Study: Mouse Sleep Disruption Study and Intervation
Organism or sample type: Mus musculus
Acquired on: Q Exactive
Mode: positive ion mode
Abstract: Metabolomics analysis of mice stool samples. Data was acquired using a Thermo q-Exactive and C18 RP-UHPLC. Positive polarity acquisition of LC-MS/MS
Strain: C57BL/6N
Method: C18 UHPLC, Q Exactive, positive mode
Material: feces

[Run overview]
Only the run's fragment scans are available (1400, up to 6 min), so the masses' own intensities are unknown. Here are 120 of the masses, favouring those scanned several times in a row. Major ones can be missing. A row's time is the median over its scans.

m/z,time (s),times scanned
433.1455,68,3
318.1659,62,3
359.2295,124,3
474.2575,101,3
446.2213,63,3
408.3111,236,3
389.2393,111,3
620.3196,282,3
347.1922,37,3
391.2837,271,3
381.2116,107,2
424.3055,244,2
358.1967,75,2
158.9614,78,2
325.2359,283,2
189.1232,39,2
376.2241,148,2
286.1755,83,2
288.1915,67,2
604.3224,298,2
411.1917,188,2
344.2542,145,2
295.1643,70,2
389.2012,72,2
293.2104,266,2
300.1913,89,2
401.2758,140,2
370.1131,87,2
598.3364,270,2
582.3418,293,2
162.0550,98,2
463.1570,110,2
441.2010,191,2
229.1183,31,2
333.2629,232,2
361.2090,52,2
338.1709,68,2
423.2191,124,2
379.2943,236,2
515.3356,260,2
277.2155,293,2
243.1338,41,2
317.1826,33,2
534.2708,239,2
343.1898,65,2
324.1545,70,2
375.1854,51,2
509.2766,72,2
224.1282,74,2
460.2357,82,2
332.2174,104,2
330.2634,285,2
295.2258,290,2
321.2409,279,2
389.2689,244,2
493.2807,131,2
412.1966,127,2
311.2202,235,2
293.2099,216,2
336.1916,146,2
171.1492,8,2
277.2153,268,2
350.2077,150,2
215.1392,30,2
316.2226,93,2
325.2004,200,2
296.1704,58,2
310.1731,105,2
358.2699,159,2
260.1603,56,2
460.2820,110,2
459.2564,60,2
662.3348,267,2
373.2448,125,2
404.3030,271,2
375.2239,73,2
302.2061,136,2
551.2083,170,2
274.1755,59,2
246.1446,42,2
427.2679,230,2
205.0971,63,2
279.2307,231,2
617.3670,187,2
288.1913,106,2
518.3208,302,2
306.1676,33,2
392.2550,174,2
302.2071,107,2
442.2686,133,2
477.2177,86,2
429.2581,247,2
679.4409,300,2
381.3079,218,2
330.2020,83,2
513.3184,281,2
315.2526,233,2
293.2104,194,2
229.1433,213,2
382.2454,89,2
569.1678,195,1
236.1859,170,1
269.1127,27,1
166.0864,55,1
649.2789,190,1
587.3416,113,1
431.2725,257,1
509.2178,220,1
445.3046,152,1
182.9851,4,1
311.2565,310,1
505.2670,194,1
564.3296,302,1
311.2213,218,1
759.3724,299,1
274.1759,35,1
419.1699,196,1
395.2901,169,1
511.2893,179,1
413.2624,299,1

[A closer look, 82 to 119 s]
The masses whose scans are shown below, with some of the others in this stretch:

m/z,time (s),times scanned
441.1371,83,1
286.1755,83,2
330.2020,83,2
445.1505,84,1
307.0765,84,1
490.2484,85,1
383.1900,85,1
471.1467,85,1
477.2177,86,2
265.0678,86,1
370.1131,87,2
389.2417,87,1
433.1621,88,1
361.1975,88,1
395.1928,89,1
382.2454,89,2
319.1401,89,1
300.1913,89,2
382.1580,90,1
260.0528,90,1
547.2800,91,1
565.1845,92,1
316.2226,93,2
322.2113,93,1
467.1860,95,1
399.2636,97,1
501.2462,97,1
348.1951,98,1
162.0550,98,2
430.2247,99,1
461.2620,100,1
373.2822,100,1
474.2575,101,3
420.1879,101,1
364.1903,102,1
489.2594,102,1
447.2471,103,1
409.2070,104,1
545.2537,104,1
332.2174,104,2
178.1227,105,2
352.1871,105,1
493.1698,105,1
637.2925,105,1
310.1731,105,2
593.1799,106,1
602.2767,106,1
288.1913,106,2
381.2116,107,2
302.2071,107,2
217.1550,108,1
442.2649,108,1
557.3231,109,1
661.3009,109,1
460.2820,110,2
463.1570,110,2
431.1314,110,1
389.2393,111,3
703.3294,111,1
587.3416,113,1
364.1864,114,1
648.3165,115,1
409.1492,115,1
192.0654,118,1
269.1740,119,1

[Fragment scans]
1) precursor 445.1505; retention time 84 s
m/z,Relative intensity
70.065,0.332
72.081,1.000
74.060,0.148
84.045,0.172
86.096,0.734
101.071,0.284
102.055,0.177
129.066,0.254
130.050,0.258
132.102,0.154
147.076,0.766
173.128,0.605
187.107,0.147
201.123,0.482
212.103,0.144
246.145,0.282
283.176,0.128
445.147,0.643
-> By mass alone: 130.050 C5H8NO3+, 102.055 C4H8NO2+, 101.071 C4H9N2O+, 86.096 C5H12N+, 84.045 C4H6NO+, 74.060 C3H8NO+, 72.081 C4H10N+, 70.065 C4H8N+. Often a marker: 86.096 (leucine or isoleucine immonium), 84.045 (glutamate or glutamine fragment), 70.065 (proline immonium); isomers are possible.

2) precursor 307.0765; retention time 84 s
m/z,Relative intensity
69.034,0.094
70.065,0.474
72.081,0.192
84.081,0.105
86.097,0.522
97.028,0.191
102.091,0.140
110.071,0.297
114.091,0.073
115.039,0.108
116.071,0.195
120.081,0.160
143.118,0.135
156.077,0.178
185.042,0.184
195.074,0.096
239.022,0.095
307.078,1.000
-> By mass alone: 120.081 C8H10N+, 116.071 C5H10NO2+, 115.039 C5H7O3+, 86.097 C5H12N+, 84.081 C5H10N+, 72.081 C4H10N+, 70.065 C4H8N+. Often a marker: 120.081 (phenylalanine immonium), 86.097 (leucine or isoleucine immonium), 84.081 (lysine or pipecolate immonium); isomers are possible.

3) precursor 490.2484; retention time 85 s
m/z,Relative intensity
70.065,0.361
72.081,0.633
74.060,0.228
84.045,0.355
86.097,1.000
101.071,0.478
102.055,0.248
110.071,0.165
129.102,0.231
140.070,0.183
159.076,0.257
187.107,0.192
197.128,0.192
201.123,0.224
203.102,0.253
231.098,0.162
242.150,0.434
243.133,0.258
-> Ion formula probably C20H36N5O9+.
Peaks: 70.065: C4H8N+; 72.081: C4H10N+; 74.060: C3H8NO+; 84.045: C4H6NO+; 86.097: C5H12N+; 101.071: C4H9N2O+; 102.055: C4H8NO2+; 110.071: C5H8N3+; 129.102: C6H13N2O+; 140.070: C7H10NO2+; 159.076: C6H11N2O3+; 187.107: C8H15N2O3+; 197.128: C10H17N2O2+; 201.123: C9H17N2O3+; 203.102: C8H15N2O4+; 231.098: C9H15N2O5+; 242.150: C11H20N3O3+; 243.133: C11H19N2O4+

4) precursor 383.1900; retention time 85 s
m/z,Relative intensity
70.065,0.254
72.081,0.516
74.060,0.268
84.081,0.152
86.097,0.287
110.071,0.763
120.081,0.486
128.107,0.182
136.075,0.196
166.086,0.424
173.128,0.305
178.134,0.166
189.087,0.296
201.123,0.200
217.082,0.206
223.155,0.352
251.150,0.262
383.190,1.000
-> By mass alone: 120.081 C8H10N+, 86.097 C5H12N+, 84.081 C5H10N+, 74.060 C3H8NO+, 72.081 C4H10N+, 70.065 C4H8N+. Often a marker: 120.081 (phenylalanine immonium), 86.097 (leucine or isoleucine immonium), 84.081 (lysine or pipecolate immonium); isomers are possible. Ranked ion formulas (unconfirmed): C17H27N4O6+ 0.11.

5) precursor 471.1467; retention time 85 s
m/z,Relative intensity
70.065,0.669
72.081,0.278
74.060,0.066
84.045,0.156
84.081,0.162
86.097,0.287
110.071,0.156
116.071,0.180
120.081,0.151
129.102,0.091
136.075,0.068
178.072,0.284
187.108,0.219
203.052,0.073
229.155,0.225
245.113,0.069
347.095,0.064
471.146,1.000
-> By mass alone: 120.081 C8H10N+, 116.071 C5H10NO2+, 86.097 C5H12N+, 84.081 C5H10N+, 84.045 C4H6NO+, 74.060 C3H8NO+, 72.081 C4H10N+, 70.065 C4H8N+. Often a marker: 120.081 (phenylalanine immonium), 86.097 (leucine or isoleucine immonium), 84.081 (lysine or pipecolate immonium); isomers are possible.

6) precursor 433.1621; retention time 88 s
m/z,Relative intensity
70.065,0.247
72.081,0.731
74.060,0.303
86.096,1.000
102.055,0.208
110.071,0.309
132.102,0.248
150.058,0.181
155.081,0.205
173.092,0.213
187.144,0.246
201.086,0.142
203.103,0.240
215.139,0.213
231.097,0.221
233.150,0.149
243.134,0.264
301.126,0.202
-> By mass alone: 102.055 C4H8NO2+, 86.096 C5H12N+, 74.060 C3H8NO+, 72.081 C4H10N+, 70.065 C4H8N+. Often a marker: 86.096 (leucine or isoleucine immonium), 70.065 (proline immonium); isomers are possible.

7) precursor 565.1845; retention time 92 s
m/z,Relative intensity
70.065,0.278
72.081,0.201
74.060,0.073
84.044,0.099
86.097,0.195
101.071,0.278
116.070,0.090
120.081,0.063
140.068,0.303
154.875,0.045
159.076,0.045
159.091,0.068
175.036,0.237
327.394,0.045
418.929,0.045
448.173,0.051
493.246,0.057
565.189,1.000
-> By mass alone: 159.091 C10H11N2+, 159.076 C6H11N2O3+, 120.081 C8H10N+, 116.070 C5H10NO2+, 101.071 C4H9N2O+, 86.097 C5H12N+, 84.044 C4H6NO+, 74.060 C3H8NO+, 72.081 C4H10N+, 70.065 C4H8N+. Often a marker: 159.091 (tryptophan immonium), 120.081 (phenylalanine immonium), 86.097 (leucine or isoleucine immonium); isomers are possible.

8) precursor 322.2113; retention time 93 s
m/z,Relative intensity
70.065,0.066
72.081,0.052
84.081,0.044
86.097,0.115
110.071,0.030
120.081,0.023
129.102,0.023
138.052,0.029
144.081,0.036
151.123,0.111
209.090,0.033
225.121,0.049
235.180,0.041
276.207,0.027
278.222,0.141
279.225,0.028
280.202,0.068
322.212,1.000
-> Likely formula C17H27N3O3 ([M+H]+, ion C17H28N3O3+).
Peaks: 70.065: C4H8N+; 72.081: C4H10N+; 84.081: C5H10N+; 86.097: C5H12N+; 110.071: C5H8N3+; 120.081: C8H10N+; 129.102: C6H13N2O+; 144.081: C10H10N+; 151.123: C9H15N2+; 235.180: C14H23N2O+ (C3H5NO2 lost); 276.207: C16H26N3O+ (CH2O2 lost); 278.222: C16H28N3O+ (CO2 lost); 280.202: C15H26N3O2+ (C2H2O lost); 322.212: precursor

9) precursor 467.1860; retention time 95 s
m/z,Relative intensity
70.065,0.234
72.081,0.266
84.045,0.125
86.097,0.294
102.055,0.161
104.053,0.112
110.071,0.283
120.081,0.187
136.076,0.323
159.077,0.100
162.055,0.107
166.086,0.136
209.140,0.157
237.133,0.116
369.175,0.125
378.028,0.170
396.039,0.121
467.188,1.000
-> By mass alone: 120.081 C8H10N+, 102.055 C4H8NO2+, 86.097 C5H12N+, 84.045 C4H6NO+, 72.081 C4H10N+, 70.065 C4H8N+. Often a marker: 120.081 (phenylalanine immonium), 86.097 (leucine or isoleucine immonium), 84.045 (glutamate or glutamine fragment); isomers are possible.

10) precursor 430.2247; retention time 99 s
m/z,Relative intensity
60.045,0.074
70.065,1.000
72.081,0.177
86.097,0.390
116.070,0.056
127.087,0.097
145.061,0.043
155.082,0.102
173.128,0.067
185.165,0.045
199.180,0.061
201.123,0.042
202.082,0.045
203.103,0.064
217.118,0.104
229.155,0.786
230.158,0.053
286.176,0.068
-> Likely formula C18H31N5O7 ([M+H]+, ion C18H32N5O7+).
Peaks: 60.045: C2H6NO+; 70.065: C4H8N+; 72.081: C4H10N+; 86.097: C5H12N+; 116.070: C5H10NO2+; 127.087: C6H11N2O+; 145.061: C5H9N2O3+; 155.082: C7H11N2O2+; 173.128: C8H17N2O2+; 185.165: C10H21N2O+; 199.180: C11H23N2O+; 201.123: C9H17N2O3+; 202.082: C7H12N3O4+; 203.103: C8H15N2O4+; 217.118: C9H17N2O4+; 229.155: C11H21N2O3+; 286.176: C13H24N3O4+

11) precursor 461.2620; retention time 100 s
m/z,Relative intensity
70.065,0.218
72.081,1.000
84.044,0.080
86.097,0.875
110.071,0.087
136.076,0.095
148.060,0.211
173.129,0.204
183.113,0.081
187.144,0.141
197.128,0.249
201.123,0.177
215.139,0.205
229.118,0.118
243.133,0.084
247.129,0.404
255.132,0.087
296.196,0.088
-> Likely formula C20H36N4O8 ([M+H]+, ion C20H37N4O8+). This scan alone may not settle the call.
Peaks: 70.065: C4H8N+; 72.081: C4H10N+; 84.044: C4H6NO+; 86.097: C5H12N+; 110.071: C5H8N3+; 136.076: C8H10NO+; 148.060: C5H10NO4+; 173.129: C8H17N2O2+; 183.113: C9H15N2O2+; 187.144: C9H19N2O2+; 197.128: C10H17N2O2+; 201.123: C9H17N2O3+; 215.139: C10H19N2O3+; 229.118: C10H17N2O4+; 243.133: C11H19N2O4+; 247.129: C10H19N2O5+; 296.196: C15H26N3O3+

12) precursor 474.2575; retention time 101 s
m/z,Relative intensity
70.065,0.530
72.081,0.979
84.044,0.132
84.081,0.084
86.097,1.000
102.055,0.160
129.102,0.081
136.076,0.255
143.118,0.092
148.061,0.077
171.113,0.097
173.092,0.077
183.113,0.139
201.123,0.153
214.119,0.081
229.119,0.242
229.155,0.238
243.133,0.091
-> Likely formula C20H35N5O8 ([M+H]+, ion C20H36N5O8+). This scan alone may not settle the call.
Peaks: 70.065: C4H8N+; 72.081: C4H10N+; 84.044: C4H6NO+; 84.081: C5H10N+; 86.097: C5H12N+; 102.055: C4H8NO2+; 129.102: C6H13N2O+; 136.076: C8H10NO+; 143.118: C7H15N2O+; 171.113: C8H15N2O2+; 173.092: C7H13N2O3+; 183.113: C9H15N2O2+; 201.123: C9H17N2O3+; 214.119: C9H16N3O3+; 229.119: C10H17N2O4+; 229.155: C11H21N2O3+; 243.133: C11H19N2O4+

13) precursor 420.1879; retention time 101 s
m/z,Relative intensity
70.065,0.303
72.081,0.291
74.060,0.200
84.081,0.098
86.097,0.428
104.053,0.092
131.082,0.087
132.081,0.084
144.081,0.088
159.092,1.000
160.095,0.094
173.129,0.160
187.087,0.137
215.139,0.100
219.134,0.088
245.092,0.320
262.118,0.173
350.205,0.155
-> By mass alone: 159.092 C10H11N2+, 144.081 C10H10N+, 132.081 C9H10N+, 86.097 C5H12N+, 84.081 C5H10N+, 74.060 C3H8NO+, 72.081 C4H10N+, 70.065 C4H8N+. Often a marker: 159.092 (tryptophan immonium), 86.097 (leucine or isoleucine immonium), 70.065 (proline immonium); isomers are possible. Ranked ion formulas (unconfirmed): C19H26N5O6+ 0.08.

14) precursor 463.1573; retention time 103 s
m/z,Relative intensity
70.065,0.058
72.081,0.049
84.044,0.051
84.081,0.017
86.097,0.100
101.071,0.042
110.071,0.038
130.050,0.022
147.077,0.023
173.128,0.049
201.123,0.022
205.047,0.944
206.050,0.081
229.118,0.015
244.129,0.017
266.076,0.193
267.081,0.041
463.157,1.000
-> By mass alone: 86.097 C5H12N+, 84.044 C4H6NO+, 72.081 C4H10N+, 70.065 C4H8N+.

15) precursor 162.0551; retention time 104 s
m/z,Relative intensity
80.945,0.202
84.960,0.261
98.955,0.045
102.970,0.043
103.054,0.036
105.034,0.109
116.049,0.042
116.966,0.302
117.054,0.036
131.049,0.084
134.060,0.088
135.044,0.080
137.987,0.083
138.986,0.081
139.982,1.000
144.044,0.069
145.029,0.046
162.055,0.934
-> Probably not a sample metabolite as such: magnesium adduct ion, MgC3H12N3OS+.

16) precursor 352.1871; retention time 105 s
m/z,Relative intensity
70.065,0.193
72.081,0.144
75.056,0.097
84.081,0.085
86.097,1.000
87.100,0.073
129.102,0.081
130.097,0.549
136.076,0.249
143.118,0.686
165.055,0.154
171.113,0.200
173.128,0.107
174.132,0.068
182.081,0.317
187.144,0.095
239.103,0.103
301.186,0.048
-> Likely formula C17H25N3O5 ([M+H]+, ion C17H26N3O5+).
Candidates for C17H25N3O5 [M+H]+, with the chance of each: Gly-Leu-Tyr, CC(C)CC(NC(=O)CN)C(=O)NC(Cc1ccc(O)cc1)C(=O)O (7%); Gly-Ile-Tyr, CCC(C)C(NC(=O)CN)C(=O)NC(Cc1ccc(O)cc1)C(=O)O (6%); Ile-Gly-Tyr, CCC(C)C(N)C(=O)NCC(=O)NC(Cc1ccc(O)cc1)C(=O)O (6%); Leu-Gly-Tyr, CC(C)CC(N)C(=O)NCC(=O)NC(Cc1ccc(O)cc1)C(=O)O (5%); not listed (76%)
Peaks: 70.065: C4H8N+; 72.081: C4H10N+; 75.056: C2H7N2O+; 84.081: C5H10N+; 86.097: C5H12N+; 129.102: C6H13N2O+; 130.097: C5H12N3O+; 136.076: C8H10NO+; 143.118: C7H15N2O+; 165.055: C9H9O3+; 171.113: C8H15N2O2+; 173.128: C8H17N2O2+; 182.081: C9H12NO3+; 187.144: C9H19N2O2+; 239.103: C11H15N2O4+

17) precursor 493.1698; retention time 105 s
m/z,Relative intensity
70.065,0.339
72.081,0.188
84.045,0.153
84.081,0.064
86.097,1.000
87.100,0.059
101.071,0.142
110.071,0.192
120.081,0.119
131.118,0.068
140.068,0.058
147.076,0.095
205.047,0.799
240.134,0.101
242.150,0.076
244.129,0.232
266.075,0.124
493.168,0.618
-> By mass alone: 120.081 C8H10N+, 101.071 C4H9N2O+, 86.097 C5H12N+, 84.081 C5H10N+, 84.045 C4H6NO+, 72.081 C4H10N+, 70.065 C4H8N+. Often a marker: 86.097 (leucine or isoleucine immonium), 84.045 (glutamate or glutamine fragment), 70.065 (proline immonium); isomers are possible.

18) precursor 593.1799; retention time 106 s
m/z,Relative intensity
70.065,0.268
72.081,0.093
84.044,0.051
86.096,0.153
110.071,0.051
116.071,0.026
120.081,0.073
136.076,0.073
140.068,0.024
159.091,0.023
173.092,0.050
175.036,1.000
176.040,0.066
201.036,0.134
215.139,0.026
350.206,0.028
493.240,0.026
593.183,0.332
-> By mass alone: 120.081 C8H10N+, 86.096 C5H12N+, 84.044 C4H6NO+, 72.081 C4H10N+, 70.065 C4H8N+. Often a marker: 86.096 (leucine or isoleucine immonium), 70.065 (proline immonium); isomers are possible. Ranked ion formulas (unconfirmed): C21H34N2NaO16+ 0.12.

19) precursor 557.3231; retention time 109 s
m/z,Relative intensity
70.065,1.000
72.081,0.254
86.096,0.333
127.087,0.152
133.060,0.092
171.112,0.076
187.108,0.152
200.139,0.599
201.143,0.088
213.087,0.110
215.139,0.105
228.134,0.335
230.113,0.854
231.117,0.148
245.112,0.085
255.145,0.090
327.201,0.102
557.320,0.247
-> By mass alone: 86.096 C5H12N+, 72.081 C4H10N+, 70.065 C4H8N+. Often a marker: 86.096 (leucine or isoleucine immonium), 70.065 (proline immonium); isomers are possible.

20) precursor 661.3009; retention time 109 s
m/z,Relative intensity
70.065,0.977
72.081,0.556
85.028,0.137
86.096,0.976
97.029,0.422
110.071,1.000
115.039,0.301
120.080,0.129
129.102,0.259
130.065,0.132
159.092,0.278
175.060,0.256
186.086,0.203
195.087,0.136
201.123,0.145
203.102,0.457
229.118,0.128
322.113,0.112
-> Ion formula probably C26H50N6NaO8S2+. Another ion of the same compound would help confirm this.
Peaks: 70.065: C4H8N+; 72.081: C4H10N+; 85.028: C4H5O2+; 86.096: C5H12N+; 97.029: C5H5O2+; 110.071: C5H8N3+; 115.039: C5H7O3+; 120.080: C8H10N+; 129.102: C6H13N2O+; 130.065: C9H8N+; 159.092: C10H11N2+; 186.086: C7H12N3O3+; 201.123: C9H17N2O3+

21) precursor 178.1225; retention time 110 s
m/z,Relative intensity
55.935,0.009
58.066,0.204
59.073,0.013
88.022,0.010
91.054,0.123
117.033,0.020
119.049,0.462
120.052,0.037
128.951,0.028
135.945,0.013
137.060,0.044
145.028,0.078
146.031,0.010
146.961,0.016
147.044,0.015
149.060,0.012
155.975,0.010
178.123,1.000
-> [M]+ of C11H16NO, probably trimethyl(phenacyl)azanium, C[N+](C)(C)CC(=O)c1ccccc1. This scan alone may not settle the call.
Candidates for C11H16NO [M]+, with the chance of each: trimethyl(phenacyl)azanium, C[N+](C)(C)CC(=O)c1ccccc1 (72%); not listed (28%)
Peaks: 58.066: C3H8N+ dimethyliminium; 91.054: C7H7+ (C4H9NO lost); 119.049: C8H7O+ (piece *CC(=O)c1ccccc1); 178.123: precursor

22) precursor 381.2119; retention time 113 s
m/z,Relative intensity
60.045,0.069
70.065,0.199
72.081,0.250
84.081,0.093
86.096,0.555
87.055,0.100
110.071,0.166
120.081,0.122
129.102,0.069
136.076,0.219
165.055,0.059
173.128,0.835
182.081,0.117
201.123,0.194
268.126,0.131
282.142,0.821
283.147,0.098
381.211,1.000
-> Likely formula C16H30N4O5 ([M+Na]+, ion C16H30N4NaO5+).
Candidates for C16H30N4O5 [M+Na]+, with the chance of each: Ile-Gln-Val, CCC(C)C(N)C(=O)NC(CCC(N)=O)C(=O)NC(C(=O)O)C(C)C (14%); Leu-Gln-Val, CC(C)CC(N)C(=O)NC(CCC(N)=O)C(=O)NC(C(=O)O)C(C)C (3%); not listed (83%)
Peaks: 60.045: C2H6NO+; 70.065: C4H8N+; 72.081: C4H10N+; 84.081: C5H10N+; 86.096: C5H12N+; 87.055: C3H7N2O+; 110.071: C5H8N3+; 120.081: C8H10N+; 129.102: C6H13N2O+; 136.076: C8H10NO+; 165.055: C9H9O3+; 173.128: C8H17N2O2+; 182.081: C9H12NO3+; 201.123: C9H17N2O3+; 268.126: C10H19N3NaO4+; 282.142: C11H21N3NaO4+ (C5H9NO lost); 381.211: precursor

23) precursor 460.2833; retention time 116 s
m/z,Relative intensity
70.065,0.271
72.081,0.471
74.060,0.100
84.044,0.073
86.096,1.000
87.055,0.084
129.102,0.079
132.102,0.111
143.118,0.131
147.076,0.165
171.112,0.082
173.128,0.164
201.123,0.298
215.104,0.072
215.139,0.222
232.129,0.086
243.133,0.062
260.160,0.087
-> By mass alone: 87.055 C3H7N2O+, 86.096 C5H12N+, 84.044 C4H6NO+, 74.060 C3H8NO+, 72.081 C4H10N+, 70.065 C4H8N+. Often a marker: 86.096 (leucine or isoleucine immonium), 70.065 (proline immonium); isomers are possible.

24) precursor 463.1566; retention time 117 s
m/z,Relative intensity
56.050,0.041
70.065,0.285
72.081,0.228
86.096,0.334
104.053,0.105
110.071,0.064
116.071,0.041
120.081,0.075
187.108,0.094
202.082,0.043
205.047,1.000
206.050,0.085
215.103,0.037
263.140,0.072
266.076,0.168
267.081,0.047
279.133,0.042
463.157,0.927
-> By mass alone: 120.081 C8H10N+, 86.096 C5H12N+, 72.081 C4H10N+, 70.065 C4H8N+. Often a marker: 70.065 (proline immonium); isomers are possible.

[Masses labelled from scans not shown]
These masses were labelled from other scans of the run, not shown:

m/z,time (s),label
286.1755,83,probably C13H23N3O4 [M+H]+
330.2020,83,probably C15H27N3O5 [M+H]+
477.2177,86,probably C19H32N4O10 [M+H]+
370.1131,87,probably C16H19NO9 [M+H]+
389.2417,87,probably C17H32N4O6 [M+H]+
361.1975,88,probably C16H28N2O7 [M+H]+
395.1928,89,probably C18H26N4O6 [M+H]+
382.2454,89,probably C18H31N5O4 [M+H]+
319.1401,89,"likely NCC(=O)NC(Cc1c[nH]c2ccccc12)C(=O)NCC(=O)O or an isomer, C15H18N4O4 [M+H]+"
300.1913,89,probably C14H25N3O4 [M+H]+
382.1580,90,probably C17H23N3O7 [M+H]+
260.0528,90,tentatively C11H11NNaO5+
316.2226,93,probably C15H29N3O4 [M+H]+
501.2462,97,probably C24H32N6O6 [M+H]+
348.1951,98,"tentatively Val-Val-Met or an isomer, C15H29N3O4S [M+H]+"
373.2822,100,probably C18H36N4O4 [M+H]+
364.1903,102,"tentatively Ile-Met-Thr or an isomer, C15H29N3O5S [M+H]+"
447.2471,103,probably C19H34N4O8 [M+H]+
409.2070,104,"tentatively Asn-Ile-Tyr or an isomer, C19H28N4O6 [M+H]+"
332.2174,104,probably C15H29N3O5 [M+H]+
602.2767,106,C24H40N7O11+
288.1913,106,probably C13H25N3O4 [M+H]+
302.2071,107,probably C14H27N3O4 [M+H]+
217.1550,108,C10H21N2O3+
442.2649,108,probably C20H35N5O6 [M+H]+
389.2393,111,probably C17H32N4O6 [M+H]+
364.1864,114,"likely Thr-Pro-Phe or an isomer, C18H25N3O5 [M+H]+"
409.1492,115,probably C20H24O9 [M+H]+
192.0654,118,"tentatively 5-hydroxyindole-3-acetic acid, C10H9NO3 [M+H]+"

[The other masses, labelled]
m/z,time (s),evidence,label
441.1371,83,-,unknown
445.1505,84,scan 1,unknown
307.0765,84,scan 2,unknown
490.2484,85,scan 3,tentatively C20H36N5O9+
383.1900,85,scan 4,unknown
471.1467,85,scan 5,unknown
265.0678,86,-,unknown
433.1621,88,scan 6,unknown
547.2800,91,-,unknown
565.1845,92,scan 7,unknown
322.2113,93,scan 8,probably C17H27N3O3 [M+H]+
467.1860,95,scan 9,unknown
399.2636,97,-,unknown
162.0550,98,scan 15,probably a magnesium adduct ion
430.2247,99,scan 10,probably C18H31N5O7 [M+H]+
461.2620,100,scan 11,probably C20H36N4O8 [M+H]+
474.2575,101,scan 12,probably C20H35N5O8 [M+H]+
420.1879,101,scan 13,unknown
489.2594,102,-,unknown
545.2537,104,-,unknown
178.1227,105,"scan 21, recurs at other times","likely trimethyl(phenacyl)azanium, C11H16NO [M]+ (perhaps background, or a peak's tail)"
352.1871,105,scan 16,probably C17H25N3O5 [M+H]+
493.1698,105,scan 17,unknown
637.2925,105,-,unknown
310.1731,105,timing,probably [M+Na]+ of the molecule that gives 288.1913 (C13H25N3O4)
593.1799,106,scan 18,unknown
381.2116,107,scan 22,probably C16H30N4O5 [M+Na]+
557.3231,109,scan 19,unknown
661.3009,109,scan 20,tentatively C26H50N6NaO8S2+
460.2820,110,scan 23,unknown
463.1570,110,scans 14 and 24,unknown
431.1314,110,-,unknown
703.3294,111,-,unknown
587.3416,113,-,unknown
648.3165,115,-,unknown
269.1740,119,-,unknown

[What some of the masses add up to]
- At 106 s, 2 masses probably come from one molecule, C13H25N3O4: 288.1913 [M+H]+ and 310.1731 [M+Na]+.